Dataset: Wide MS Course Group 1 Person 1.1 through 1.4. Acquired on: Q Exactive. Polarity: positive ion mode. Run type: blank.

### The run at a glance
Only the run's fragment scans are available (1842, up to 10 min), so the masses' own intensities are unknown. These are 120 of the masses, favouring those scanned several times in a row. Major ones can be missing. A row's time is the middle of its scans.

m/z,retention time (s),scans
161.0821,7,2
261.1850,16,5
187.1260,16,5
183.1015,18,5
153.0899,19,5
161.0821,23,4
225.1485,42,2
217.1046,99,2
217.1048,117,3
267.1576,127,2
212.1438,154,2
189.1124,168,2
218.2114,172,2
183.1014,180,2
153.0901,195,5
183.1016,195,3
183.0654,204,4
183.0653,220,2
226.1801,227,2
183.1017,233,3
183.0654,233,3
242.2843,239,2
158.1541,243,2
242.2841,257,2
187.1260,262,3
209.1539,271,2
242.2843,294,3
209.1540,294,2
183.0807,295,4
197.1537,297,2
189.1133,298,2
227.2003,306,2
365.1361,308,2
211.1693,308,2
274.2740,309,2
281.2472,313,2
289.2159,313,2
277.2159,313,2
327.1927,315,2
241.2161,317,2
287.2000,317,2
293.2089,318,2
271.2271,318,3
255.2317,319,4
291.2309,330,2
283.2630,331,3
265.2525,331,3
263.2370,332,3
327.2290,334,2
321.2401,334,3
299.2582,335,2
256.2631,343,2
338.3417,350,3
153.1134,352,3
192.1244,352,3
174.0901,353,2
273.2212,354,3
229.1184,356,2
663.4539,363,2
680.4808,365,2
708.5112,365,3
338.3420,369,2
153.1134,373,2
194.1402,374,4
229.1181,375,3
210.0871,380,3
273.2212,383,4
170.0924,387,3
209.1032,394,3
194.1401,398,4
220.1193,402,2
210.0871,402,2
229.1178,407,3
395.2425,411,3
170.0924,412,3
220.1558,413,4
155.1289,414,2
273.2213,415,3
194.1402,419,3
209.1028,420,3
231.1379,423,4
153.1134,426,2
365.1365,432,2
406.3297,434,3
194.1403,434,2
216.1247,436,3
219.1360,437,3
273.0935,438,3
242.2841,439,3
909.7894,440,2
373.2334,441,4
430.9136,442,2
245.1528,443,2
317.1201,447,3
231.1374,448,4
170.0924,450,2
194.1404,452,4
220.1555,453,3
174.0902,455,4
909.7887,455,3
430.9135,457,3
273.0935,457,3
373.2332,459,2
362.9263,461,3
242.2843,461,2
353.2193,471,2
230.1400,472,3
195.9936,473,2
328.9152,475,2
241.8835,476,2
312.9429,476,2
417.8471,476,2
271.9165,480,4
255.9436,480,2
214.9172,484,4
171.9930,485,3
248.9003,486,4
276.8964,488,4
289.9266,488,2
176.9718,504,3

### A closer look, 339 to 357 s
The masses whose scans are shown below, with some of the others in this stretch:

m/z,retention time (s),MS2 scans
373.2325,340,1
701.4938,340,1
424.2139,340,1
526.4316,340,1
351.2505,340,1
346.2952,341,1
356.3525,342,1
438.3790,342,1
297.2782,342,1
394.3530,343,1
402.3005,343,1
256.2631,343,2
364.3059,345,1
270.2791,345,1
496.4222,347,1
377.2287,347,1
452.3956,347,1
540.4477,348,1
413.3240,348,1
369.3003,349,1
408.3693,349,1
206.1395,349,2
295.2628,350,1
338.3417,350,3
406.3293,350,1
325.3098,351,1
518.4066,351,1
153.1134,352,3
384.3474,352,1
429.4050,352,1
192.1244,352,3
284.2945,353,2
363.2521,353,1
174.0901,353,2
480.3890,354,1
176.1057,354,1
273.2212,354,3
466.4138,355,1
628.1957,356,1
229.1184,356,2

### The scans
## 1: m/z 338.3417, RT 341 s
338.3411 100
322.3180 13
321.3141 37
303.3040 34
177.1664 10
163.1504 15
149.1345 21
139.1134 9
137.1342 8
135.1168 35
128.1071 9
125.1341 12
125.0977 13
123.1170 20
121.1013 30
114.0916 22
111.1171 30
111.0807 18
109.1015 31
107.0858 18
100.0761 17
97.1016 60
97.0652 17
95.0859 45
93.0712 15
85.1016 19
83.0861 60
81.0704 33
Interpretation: Candidate ion formulas, none certain: C22H44NO+, score 0.83. If right, neutral C22H43NO, [M+H]+. Under C22H44NO+: peaks explained: 139.1134 C9H15O+, 135.1168 C10H15+, 128.1071 C7H14NO+, 123.1170 C9H15+, 121.1013 C9H13+, 114.0916 C6H12NO+, 111.1171 C8H15+, 111.0807 C7H11O+, 109.1015 C8H13+, 107.0858 C8H11+, 100.0761 C5H10NO+, 97.1016 C7H13+, 97.0652 C6H9O+, 95.0859 C7H11+, 93.0712 C7H9+, 85.1016 C6H13+, 83.0861 C6H11+, 81.0704 C6H9+.

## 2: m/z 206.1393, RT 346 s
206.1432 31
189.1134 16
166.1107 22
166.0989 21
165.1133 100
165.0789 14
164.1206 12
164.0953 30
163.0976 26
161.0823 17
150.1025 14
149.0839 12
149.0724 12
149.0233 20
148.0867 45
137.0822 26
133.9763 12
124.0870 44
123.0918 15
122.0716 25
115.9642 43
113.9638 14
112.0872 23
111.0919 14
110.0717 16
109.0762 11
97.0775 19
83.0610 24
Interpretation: Best ion formula, uncertain: C10H16N5+. Another ion of the same compound would help confirm this.
Fragment ions:
83.0610: C4H7N2+
109.0762: C6H9N2+
110.0717: C5H8N3+
111.0919: C6H11N2+
112.0872: C5H10N3+
122.0716: C6H8N3+
123.0918: C7H11N2+
124.0870: C6H10N3+
137.0822: C6H9N4+
148.0867: C8H10N3+
150.1025: C8H12N3+
161.0823: C8H9N4+
163.0976: C8H11N4+
165.1133: C8H13N4+
189.1134: C10H13N4+
206.1432: C10H16N5+ (precursor)

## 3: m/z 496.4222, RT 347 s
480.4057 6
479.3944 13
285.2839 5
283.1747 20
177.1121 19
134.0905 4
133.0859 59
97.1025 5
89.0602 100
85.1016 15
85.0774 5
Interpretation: [M+NH4]+ of C26H54O7; a weak lead is 3,6,9,12,15,18-Hexaoxadotriacontan-1-ol, CCCCCCCCCCCCCCOCCOCCOCCOCCOCCOCCO or something close to it.
Fragment ions:
85.1016: C6H13+
97.1025: C7H13+

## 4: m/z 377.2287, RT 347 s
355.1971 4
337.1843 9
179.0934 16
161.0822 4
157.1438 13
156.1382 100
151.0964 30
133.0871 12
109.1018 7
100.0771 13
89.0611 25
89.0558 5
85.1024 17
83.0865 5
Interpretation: Small ions: 133.0871 C6H13O3+, 109.1018 C8H13+.

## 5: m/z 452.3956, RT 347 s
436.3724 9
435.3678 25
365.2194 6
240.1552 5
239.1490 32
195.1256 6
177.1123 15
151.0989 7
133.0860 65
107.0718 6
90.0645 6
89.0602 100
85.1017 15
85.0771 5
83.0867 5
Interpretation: [M+NH4]+ of C24H50O6; a weak lead is CCCCCCCCCCCCCCOCCOCCOCCOCCOCCO or something close to it.
Fragment ions:
83.0867: C6H11+
85.1017: C6H13+

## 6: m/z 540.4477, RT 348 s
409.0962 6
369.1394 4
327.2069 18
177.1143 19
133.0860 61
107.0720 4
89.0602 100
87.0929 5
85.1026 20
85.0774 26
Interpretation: Likely formula C28H58O8 ([M+NH4]+, ion C28H62NO8+). Class: Organooxygen compounds. This scan alone may not settle the call.
Possible structures for C28H58O8 [M+NH4]+ (probability):
CCCCCCCCCCCCCCOCCOCCOCCOCCOCCOCCOCCO (42%)
something else (58%)

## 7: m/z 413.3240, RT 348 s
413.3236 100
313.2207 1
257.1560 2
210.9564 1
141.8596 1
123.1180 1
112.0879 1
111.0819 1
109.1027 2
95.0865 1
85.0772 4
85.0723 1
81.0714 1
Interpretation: Composition C22H46NaO5+; not identified further. Another ion of the same compound would help confirm this.

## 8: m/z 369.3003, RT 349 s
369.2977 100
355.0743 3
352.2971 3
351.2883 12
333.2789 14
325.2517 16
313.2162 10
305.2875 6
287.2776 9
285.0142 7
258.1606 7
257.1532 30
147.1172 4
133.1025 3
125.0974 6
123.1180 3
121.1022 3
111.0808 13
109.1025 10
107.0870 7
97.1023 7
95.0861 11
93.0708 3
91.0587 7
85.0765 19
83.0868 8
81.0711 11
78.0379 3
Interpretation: Small ions: 147.1172 C11H15+, 121.1022 C9H13+, 111.0808 C7H11O+, 95.0861 C7H11+, 93.0708 C7H9+, 85.0765 C4H9N2+.

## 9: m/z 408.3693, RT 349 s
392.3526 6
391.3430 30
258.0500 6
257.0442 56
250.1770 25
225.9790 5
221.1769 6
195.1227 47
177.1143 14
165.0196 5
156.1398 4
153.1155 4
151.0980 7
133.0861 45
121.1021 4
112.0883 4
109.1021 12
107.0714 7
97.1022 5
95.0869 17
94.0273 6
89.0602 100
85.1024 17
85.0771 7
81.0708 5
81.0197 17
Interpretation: [M+NH4]+ of C22H46O5; a weak lead is 2-[2-[2-(2-tetradecoxyethoxy)ethoxy]ethoxy]ethanol, CCCCCCCCCCCCCCOCCOCCOCCOCCO or something close to it. Class: Organooxygen compounds. This scan alone may not settle the call.
Fragment ions:
81.0708: C6H9+
85.1024: C6H13+
95.0869: C7H11+
97.1022: C7H13+
107.0714: C4H11O3+
109.1021: C8H13+
121.1021: C9H13+
151.0980: C6H15O4+
156.1398: C9H18NO+
195.1227: C8H19O5+
391.3430: C22H47O5+

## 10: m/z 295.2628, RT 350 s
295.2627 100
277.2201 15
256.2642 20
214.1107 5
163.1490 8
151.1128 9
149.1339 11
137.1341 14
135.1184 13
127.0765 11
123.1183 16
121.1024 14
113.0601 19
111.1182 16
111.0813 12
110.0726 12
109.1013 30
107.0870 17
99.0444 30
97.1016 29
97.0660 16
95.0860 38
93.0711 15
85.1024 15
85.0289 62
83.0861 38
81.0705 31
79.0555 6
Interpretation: Candidate ion formulas, none certain: C19H35O2+, score 0.68. Under C19H35O2+: fragment formulas: 163.1490 C12H19+, 151.1128 C10H15O+, 149.1339 C11H17+, 135.1184 C10H15+, 127.0765 C7H11O2+, 123.1183 C9H15+, 121.1024 C9H13+, 113.0601 C6H9O2+, 111.1182 C8H15+, 111.0813 C7H11O+, 109.1013 C8H13+, 99.0444 C5H7O2+, 97.1016 C7H13+, 97.0660 C6H9O+, 95.0860 C7H11+, 93.0711 C7H9+, 85.1024 C6H13+, 85.0289 C4H5O2+, 83.0861 C6H11+, 81.0705 C6H9+, 79.0555 C6H7+.

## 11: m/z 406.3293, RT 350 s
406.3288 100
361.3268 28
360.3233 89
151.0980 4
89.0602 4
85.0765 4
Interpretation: Composition C23H45NNaO3+; not identified further. Another ion of the same compound would help confirm this.

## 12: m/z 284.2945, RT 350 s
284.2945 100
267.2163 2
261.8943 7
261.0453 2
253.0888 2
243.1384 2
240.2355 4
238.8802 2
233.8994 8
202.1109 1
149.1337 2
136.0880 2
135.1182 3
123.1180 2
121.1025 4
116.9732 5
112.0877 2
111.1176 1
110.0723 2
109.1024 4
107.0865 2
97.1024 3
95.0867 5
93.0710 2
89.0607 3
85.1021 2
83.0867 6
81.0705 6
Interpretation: Composition C18H38NO+; not identified further.

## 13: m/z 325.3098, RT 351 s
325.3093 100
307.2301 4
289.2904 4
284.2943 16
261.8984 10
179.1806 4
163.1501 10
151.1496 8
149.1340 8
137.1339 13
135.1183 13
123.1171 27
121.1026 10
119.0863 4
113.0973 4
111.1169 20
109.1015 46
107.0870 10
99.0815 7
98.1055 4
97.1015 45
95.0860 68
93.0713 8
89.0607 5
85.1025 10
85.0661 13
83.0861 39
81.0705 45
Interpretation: Candidate ion formulas, none certain: C21H41O2+, score 0.81. If right, neutral C21H40O2, [M+H]+. Under C21H41O2+: fragment formulas: 289.2904 C21H37+, 179.1806 C13H23+, 151.1496 C11H19+, 149.1340 C11H17+, 137.1339 C10H17+, 135.1183 C10H15+, 123.1171 C9H15+, 121.1026 C9H13+, 119.0863 C9H11+, 113.0973 C7H13O+, 111.1169 C8H15+, 109.1015 C8H13+, 107.0870 C8H11+, 99.0815 C6H11O+, 97.1015 C7H13+, 95.0860 C7H11+, 85.1025 C6H13+, 85.0661 C5H9O+, 83.0861 C6H11+, 81.0705 C6H9+.

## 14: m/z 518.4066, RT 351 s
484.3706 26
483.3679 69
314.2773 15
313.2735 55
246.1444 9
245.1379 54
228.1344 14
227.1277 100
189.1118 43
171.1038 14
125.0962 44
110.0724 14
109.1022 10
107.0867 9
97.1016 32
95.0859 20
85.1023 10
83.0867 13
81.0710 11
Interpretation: Small ions: 109.1022 C8H13+, 97.1016 C7H13+, 95.0859 C7H11+.

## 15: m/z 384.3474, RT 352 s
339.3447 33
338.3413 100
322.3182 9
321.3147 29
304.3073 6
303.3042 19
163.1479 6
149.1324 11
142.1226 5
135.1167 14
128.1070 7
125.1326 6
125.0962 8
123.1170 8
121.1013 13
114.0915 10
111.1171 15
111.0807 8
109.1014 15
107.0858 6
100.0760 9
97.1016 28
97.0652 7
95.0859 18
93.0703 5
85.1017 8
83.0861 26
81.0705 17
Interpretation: Composition C23H46NO3+; not identified further.

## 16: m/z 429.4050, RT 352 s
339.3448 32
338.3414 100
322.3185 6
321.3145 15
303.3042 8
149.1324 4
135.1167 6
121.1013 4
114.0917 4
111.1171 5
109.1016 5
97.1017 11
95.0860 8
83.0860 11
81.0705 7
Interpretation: Small ions: 111.1171 C8H15+, 97.1017 C7H13+, 95.0860 C7H11+, 83.0860 C6H11+, 81.0705 C6H9+.

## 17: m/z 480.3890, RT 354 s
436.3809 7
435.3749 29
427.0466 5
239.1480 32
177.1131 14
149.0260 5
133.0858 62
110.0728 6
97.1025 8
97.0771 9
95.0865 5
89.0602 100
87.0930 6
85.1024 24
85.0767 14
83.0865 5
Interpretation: Best ion formula, uncertain: C25H54NO7+.
Fragment ions:
83.0865: C6H11+
85.1024: C6H13+
95.0865: C7H11+
97.1025: C7H13+

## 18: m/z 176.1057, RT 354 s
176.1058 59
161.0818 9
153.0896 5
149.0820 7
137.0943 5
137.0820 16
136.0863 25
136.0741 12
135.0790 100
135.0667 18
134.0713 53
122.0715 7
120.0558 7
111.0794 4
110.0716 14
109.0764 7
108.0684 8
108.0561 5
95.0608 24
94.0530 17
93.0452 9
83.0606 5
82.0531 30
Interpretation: Small ions: 161.0818 C7H13O4+, 134.0713 C7H8N3+, 122.0715 C6H8N3+, 120.0558 C6H6N3+, 110.0716 C5H8N3+, 109.0764 C6H9N2+, 108.0561 C5H6N3+.

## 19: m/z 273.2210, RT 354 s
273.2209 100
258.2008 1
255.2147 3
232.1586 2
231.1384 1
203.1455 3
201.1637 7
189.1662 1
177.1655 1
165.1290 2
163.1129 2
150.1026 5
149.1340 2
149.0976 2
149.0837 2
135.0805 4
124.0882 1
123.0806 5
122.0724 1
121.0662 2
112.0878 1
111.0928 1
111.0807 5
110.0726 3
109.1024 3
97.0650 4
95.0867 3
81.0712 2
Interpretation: Likely formula C19H28O ([M+H]+, ion C19H29O+).
Fragment ions:
81.0712: C6H9+
95.0867: C7H11+
97.0650: C6H9O+
109.1024: C8H13+
111.0807: C7H11O+
121.0662: C8H9O+
122.0724: C8H10O+•
123.0806: C8H11O+
135.0805: C9H11O+
149.0976: C10H13O+
149.1340: C11H17+
163.1129: C11H15O+
165.1290: C11H17O+
177.1655: C13H21+
201.1637: C15H21+
273.2209: C19H29O+ (precursor)

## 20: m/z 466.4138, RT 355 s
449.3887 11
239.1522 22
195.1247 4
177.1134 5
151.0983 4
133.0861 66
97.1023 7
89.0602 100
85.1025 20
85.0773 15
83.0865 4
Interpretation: Neutral losses: NH3 to 449.3887. Small ions: 133.0861 C6H13O3+, 89.0602 C4H9O2+.

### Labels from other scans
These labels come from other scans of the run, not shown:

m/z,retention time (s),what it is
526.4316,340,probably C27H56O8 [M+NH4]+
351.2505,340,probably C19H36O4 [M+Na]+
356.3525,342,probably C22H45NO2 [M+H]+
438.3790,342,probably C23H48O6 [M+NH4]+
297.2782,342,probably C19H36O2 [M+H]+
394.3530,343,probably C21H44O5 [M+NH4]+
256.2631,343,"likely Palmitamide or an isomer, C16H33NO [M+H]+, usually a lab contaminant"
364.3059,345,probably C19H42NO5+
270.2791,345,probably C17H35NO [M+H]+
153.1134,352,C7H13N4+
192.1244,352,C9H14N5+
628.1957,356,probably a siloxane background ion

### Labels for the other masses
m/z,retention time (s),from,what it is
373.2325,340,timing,probably [M+2Na-H]+ of the molecule that gives 351.2505 (C19H36O4)
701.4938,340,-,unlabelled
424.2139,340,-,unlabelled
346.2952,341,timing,probably [M+NH4]+ of the molecule that gives 351.2505 (C19H36O4)
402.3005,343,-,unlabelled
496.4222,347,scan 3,"tentatively 3,6,9,12,15,18-Hexaoxadotriacontan-1-ol or an isomer, C26H54O7 [M+NH4]+, usually a lab contaminant"
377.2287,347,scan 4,unlabelled
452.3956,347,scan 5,"tentatively CCCCCCCCCCCCCCOCCOCCOCCOCCOCCO or an isomer, C24H50O6 [M+NH4]+, usually a lab contaminant"
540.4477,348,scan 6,probably C28H58O8 [M+NH4]+
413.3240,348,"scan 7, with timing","probably [M+Na]+ of the molecule that gives 408.3693 (C22H46O5), usually a lab contaminant"
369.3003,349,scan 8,unlabelled
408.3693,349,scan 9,"tentatively 2-[2-[2-(2-tetradecoxyethoxy)ethoxy]ethoxy]ethanol or an isomer, C22H46O5 [M+NH4]+, usually a lab contaminant"
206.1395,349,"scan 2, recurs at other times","tentatively C10H16N5+ (perhaps background, or a peak's tail)"
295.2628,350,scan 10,unlabelled
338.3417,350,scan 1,unlabelled
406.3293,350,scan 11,probably C23H45NNaO3+
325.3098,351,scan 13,unlabelled
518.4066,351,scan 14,unlabelled
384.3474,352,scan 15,probably C23H46NO3+
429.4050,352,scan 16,unlabelled
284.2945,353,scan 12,probably C18H38NO+
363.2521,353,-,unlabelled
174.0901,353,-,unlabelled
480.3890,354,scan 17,tentatively C25H54NO7+
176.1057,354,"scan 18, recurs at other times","unlabelled (perhaps background, or a peak's tail)"
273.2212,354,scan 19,probably C19H28O [M+H]+
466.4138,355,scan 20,unlabelled
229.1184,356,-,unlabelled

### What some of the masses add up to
- At 340 s, 3 masses probably come from one molecule, C19H36O4: 351.2505 [M+Na]+, 346.2952 [M+NH4]+ and 373.2325 [M+2Na-H]+.
- At 349 s, 2 masses probably come from one molecule, tentatively 2-[2-[2-(2-tetradecoxyethoxy)ethoxy]ethoxy]ethanol or an isomer (C22H46O5), usually a lab contaminant: 408.3693 [M+NH4]+ and 413.3240 [M+Na]+.